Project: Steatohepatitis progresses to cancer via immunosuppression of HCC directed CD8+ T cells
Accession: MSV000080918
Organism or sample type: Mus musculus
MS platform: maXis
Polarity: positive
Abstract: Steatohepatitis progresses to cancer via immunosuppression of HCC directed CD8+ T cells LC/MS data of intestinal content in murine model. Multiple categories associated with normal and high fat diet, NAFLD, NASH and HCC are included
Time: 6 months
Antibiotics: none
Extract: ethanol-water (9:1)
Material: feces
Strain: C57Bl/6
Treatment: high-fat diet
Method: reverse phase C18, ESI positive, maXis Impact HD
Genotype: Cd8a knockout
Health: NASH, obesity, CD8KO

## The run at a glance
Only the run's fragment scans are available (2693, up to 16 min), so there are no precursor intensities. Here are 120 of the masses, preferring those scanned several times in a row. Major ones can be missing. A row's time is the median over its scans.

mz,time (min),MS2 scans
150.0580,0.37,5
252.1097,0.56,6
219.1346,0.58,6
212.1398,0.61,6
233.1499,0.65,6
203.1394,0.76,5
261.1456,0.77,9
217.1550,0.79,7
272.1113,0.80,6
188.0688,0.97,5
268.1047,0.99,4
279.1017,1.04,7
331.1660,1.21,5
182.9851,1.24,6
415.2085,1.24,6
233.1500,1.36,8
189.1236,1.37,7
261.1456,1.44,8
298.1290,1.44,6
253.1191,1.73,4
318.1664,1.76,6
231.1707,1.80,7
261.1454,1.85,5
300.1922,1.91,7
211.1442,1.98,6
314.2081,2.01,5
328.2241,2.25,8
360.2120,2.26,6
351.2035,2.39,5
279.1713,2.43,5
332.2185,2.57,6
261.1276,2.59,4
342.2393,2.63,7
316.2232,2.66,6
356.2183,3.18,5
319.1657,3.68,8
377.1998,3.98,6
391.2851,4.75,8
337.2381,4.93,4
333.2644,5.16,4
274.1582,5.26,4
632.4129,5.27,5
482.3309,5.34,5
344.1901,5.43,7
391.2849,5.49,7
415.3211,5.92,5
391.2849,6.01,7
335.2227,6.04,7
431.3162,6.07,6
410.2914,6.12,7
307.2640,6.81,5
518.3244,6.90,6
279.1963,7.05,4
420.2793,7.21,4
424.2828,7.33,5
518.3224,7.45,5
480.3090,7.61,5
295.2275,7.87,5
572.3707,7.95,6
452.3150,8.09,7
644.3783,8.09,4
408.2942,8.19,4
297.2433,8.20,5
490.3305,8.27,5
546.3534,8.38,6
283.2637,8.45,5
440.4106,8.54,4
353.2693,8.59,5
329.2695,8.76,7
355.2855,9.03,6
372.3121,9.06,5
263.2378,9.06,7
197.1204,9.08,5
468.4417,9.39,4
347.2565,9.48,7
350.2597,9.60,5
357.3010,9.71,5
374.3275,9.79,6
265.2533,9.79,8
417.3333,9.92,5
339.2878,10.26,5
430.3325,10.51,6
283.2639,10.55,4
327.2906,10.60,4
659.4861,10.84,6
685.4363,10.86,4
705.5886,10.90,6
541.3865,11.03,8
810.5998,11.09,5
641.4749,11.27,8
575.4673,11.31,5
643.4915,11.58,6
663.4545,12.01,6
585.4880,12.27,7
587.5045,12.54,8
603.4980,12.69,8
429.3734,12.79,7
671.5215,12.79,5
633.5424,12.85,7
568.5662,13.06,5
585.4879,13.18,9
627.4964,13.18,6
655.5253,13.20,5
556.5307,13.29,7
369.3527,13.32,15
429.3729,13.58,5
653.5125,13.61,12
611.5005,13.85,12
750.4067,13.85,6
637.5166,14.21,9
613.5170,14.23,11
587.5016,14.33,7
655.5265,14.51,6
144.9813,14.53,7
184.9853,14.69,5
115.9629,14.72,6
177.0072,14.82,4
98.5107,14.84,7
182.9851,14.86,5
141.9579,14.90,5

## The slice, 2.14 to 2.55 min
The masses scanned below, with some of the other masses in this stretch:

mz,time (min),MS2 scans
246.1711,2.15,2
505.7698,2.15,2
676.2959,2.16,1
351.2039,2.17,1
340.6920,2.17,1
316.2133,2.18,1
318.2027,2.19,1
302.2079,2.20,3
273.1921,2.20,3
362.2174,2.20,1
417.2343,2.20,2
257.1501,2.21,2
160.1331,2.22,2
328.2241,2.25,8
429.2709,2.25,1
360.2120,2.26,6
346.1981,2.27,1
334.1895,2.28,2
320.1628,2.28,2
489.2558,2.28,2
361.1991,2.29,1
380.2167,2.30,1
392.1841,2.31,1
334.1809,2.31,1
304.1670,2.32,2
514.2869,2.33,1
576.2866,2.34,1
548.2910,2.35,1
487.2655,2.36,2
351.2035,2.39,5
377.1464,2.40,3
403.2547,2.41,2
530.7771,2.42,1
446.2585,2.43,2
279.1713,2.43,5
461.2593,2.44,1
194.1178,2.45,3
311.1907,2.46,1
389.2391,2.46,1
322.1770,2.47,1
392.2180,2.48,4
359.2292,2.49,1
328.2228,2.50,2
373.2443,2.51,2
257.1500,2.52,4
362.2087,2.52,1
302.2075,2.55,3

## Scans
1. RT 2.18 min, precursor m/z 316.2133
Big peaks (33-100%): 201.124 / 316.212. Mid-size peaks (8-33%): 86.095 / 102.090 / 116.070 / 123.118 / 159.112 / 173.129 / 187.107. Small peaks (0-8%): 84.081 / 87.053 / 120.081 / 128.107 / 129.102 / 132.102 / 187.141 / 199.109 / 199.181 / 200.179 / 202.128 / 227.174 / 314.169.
Ion formula probably C16H30NO5+. A better scan would help confirm this.

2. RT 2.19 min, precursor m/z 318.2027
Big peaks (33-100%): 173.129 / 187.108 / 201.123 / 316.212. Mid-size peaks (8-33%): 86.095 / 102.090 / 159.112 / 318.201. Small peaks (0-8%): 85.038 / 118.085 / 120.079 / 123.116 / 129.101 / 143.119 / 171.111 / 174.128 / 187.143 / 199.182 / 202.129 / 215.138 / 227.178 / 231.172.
The ion is C14H28N3O5+. A better scan would help confirm this.

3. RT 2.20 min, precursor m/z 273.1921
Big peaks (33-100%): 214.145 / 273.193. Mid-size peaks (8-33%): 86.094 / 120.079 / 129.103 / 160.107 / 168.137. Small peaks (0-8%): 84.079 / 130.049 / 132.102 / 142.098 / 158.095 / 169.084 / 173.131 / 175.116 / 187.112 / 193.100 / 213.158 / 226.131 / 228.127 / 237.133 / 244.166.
By mass alone: 130.049 C5H8NO3+, 129.103 C6H13N2O+.

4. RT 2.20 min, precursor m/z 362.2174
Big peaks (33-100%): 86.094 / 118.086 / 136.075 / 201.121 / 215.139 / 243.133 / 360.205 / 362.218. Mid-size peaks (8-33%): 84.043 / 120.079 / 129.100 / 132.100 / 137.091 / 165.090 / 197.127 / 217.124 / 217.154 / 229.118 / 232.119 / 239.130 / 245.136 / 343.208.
By mass alone: 118.086 C5H12NO2+.

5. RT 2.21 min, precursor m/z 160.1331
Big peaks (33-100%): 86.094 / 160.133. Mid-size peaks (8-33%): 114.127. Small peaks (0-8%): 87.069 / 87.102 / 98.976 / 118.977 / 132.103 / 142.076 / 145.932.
The ion is C8H18NO2+. A better scan would help confirm this. Much of the strong signal is not assigned to this ion.

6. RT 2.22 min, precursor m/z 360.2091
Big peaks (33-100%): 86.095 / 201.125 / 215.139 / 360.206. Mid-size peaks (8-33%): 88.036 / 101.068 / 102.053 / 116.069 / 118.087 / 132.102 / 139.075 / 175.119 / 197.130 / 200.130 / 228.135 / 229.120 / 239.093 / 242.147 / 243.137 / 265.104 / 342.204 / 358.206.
By mass alone: 132.102 C6H14NO2+, 118.087 C5H12NO2+, 116.069 C5H10NO2+.

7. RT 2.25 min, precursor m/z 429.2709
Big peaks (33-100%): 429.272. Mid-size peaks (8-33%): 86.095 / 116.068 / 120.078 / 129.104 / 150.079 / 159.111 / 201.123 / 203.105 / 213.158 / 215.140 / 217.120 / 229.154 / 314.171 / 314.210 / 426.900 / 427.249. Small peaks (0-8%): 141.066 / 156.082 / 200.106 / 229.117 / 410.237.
The ion is C20H37N4O6+. (p = 0.97). Class: Polypeptides. A better scan would help confirm this.
Peak formulas, by exact mass: 141.066: C6H9N2O2+ | 150.079: C8H10N2O+• | 200.106: C13H14NO+ | 201.123: C9H17N2O3+ | 203.105: C13H15O2+ | 213.158: C11H21N2O2+ | 215.140: C13H17N3+• | 217.120: C12H15N3O+• | 229.117: C10H17N2O4+ | 229.154: C11H21N2O3+ | 314.210: C18H26N4O+• | 429.272: C20H37N4O6+ precursor

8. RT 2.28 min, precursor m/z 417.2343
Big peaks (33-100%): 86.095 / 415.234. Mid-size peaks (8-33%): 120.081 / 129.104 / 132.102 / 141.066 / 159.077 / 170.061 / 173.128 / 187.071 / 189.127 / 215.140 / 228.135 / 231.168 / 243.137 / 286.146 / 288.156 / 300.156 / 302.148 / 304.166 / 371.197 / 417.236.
Ion formula probably C18H33N4O7+. A better scan would help confirm this.

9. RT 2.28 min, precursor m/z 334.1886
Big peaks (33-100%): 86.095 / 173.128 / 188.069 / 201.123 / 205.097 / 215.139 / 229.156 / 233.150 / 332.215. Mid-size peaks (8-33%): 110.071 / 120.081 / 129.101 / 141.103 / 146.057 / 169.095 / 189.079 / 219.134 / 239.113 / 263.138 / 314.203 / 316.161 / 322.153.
By mass alone: 141.103 C7H13N2O+, 120.081 C8H10N+. Commonly read as 120.081 (phenylalanine immonium), though other structures fit.

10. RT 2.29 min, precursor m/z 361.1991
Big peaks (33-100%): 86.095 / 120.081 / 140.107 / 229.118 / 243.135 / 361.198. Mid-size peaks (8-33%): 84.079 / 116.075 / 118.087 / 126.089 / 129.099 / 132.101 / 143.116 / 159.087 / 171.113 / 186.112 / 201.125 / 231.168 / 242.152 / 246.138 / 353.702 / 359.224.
By mass alone: 120.081 C8H10N+, 118.087 C5H12NO2+. Commonly read as 120.081 (phenylalanine immonium), though other structures fit.

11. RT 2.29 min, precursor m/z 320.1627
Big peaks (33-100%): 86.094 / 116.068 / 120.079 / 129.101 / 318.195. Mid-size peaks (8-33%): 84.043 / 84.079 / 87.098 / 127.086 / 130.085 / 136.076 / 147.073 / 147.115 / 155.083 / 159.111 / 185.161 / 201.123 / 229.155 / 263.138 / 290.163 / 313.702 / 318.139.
Ion formula probably C16H22N3O4+. A better scan would help confirm this.

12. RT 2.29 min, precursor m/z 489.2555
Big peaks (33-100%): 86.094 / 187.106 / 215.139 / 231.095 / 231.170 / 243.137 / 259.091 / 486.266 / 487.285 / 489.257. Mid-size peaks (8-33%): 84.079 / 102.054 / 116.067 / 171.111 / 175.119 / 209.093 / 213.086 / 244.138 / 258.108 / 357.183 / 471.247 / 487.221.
Ion formula probably C21H37N4O9+.

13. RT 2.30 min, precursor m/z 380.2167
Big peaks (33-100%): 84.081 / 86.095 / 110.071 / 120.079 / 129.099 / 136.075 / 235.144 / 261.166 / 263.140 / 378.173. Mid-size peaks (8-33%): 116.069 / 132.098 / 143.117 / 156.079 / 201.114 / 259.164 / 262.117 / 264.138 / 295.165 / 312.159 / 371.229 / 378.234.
By mass alone: 116.069 C5H10NO2+, 84.081 C5H10N+. Commonly read as 84.081 (lysine or pipecolate immonium), though other structures fit.

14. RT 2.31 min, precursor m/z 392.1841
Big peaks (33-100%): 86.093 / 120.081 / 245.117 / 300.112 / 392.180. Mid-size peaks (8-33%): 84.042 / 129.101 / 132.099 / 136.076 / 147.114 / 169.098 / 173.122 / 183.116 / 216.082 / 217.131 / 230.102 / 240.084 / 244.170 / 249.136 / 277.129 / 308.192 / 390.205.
By mass alone: 136.076 C8H10NO+, 120.081 C8H10N+. Commonly read as 136.076 (tyrosine immonium), 120.081 (phenylalanine immonium), though other structures fit.

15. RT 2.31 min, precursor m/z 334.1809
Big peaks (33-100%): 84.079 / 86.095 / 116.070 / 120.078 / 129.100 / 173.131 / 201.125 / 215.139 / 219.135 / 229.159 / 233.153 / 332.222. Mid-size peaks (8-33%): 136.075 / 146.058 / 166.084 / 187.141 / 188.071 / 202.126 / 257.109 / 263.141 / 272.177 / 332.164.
Ion formula probably C14H28N3O4S+. A better scan would help confirm this. (p = 0.51).
Peak formulas, by exact mass: 86.095: C5H12N+ | 116.070: C5H10NO2+ | 136.075: C8H10NO+ | 201.125: C12H15N3+• | 215.139: C10H19N2O3+ | 219.135: C12H17N3O+• | 263.141: C11H23N2O3S+ (C3H5NO lost) | 272.177: C13H26N3OS+ (CH2O3 lost)

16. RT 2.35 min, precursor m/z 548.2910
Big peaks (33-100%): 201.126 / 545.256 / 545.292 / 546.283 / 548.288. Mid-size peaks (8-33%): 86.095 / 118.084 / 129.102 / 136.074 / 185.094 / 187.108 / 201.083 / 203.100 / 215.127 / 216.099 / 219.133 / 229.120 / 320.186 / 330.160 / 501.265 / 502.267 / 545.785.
Ion formula probably C23H42N5O10+. A better scan would help confirm this. (p = 0.51).
Peak formulas, by exact mass: 129.102: C6H13N2O+ | 136.074: C6H8N4+• | 185.094: C11H11N3+• | 187.108: C8H15N2O3+ | 201.126: C14H17O+ | 215.127: C11H19O4+ | 219.133: C9H19N2O4+ | 320.186: C18H26NO4+ | 330.160: C9H24N5O8+ | 548.288: C23H42N5O10+ precursor

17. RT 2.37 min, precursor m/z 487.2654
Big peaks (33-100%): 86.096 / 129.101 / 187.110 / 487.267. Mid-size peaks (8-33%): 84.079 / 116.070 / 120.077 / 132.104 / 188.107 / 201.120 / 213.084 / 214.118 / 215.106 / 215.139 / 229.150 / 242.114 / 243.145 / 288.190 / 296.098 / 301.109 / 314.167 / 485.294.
By mass alone: 116.070 C5H10NO2+, 86.096 C5H12N+. Commonly read as 86.096 (leucine or isoleucine immonium), though other structures fit.

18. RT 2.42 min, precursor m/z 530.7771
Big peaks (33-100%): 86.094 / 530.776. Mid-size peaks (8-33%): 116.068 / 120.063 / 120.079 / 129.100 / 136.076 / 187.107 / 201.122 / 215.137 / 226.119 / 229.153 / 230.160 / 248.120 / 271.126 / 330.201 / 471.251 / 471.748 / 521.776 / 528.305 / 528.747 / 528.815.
By mass alone: 136.076 C8H10NO+. Commonly read as 136.076 (tyrosine immonium), though other structures fit.

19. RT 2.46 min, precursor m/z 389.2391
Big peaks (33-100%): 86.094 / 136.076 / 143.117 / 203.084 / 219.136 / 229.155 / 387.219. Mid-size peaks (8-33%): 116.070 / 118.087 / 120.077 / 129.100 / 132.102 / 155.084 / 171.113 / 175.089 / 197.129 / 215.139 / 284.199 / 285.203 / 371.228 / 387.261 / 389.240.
Likely formula C17H32N4O6 ([M+H]+, ion C17H33N4O6+). (p = 0.94). Class: Polypeptides.
Peak formulas, by exact mass: 116.070: C5H10NO2+ | 118.087: C5H12NO2+ | 120.077: C3H10N3O2+ | 132.102: C6H14NO2+ | 136.076: C8H10NO+ | 143.117: C7H15N2O+ | 155.084: C12H11+ | 197.129: C10H17N2O2+ | 215.139: C10H19N2O3+ | 229.155: C11H21N2O3+ | 371.228: C17H31N4O5+ (H2O lost) | 389.240: C17H33N4O6+ precursor

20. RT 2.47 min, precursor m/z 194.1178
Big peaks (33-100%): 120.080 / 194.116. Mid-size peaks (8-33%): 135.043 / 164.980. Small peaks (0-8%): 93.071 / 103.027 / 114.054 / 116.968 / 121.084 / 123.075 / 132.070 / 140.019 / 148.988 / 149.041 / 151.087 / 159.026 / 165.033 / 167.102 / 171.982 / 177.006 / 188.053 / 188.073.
Likely formula C11H15NO2 ([M+H]+, ion C11H16NO2+). (p = 0.96).
Peak formulas, by exact mass: 114.054: C5H8NO2+ (C6H8 lost) | 120.080: C8H10N+ (C3H6O2 lost) | 135.043: C8H7O2+ (C3H9N lost) | 194.116: C11H16NO2+ precursor
Possible structures for C11H15NO2 [M+H]+ (probability): Ethyl L-phenylalanate, CCOC(=O)C(N)Cc1ccccc1 (8%) | COCCc1ccc(NC(C)=O)cc1 (in silico) (6%) | none of these (86%)

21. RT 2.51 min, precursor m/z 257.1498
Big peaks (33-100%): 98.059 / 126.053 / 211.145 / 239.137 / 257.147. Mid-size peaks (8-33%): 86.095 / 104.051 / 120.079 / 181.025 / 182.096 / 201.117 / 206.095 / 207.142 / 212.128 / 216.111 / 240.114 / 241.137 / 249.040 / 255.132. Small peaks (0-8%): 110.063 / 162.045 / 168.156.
Ion formula probably C12H21N2O4+. A better scan would help confirm this.

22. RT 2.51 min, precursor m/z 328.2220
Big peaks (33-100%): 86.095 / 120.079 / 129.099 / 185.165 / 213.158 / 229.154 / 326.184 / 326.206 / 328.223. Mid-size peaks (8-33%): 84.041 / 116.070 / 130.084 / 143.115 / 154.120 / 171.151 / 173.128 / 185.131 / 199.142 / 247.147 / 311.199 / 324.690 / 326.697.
The ion is C16H30N3O4+. A better scan would help confirm this.

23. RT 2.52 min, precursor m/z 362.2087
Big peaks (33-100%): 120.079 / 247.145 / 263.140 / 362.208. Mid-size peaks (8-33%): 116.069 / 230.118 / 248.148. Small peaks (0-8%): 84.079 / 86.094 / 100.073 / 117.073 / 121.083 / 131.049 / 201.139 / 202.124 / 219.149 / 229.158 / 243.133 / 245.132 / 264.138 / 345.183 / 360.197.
Tentatively Val-Phe-Pro, CC(C)C(N)C(=O)NC(Cc1ccccc1)C(=O)N1CCCC1C(=O)O or a related isomer (C19H27N3O4, [M+H]+). (p = 0.52). Class: Carboxylic acids and derivatives.
Peak formulas, by exact mass: 120.079: C8H10N+ | 131.049: C9H7O+ | 201.139: C13H17N2+ | 219.149: C13H19N2O+ | 229.158: C16H21O+ | 230.118: C14H16NO2+ | 247.145: C14H19N2O2+ | 263.140: C17H17N3+• | 264.138: C18H18NO+ | 362.208: C19H28N3O4+ precursor

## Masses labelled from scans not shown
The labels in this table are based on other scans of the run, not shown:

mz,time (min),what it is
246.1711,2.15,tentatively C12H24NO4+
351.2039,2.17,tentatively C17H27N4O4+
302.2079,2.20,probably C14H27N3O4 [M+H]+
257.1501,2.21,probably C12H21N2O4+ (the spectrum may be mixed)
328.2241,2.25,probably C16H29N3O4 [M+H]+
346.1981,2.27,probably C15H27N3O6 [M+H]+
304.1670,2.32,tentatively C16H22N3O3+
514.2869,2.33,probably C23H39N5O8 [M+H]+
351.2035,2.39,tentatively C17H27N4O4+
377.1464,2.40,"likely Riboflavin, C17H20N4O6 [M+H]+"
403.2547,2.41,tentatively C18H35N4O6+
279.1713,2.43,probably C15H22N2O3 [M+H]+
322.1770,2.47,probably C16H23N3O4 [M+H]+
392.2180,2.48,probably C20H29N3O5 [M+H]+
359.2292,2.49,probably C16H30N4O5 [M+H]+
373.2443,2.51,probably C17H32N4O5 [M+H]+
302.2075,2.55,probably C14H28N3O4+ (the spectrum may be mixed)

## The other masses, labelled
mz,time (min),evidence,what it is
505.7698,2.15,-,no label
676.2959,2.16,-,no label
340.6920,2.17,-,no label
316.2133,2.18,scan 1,tentatively C16H30NO5+
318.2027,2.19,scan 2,probably C14H28N3O5+
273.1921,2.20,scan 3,no label
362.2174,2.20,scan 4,no label
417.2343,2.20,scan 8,tentatively C18H33N4O7+
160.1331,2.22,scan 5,probably C8H18NO2+ (the spectrum may be mixed)
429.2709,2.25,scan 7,probably C20H37N4O6+
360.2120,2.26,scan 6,no label
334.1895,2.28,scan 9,no label
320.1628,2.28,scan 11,tentatively C16H22N3O4+
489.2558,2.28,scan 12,tentatively C21H37N4O9+
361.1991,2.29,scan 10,no label
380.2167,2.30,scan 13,no label
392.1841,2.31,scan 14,no label
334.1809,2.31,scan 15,tentatively C14H28N3O4S+
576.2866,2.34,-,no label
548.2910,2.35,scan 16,tentatively C23H42N5O10+
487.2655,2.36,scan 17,no label
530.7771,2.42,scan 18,no label
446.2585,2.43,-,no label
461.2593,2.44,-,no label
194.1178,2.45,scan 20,probably C11H15NO2 [M+H]+
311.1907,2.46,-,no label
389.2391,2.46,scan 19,probably C17H32N4O6 [M+H]+
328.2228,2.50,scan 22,probably C16H30N3O4+
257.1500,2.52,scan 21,tentatively C12H21N2O4+
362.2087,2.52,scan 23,"tentatively Val-Phe-Pro or an isomer, C19H27N3O4 [M+H]+"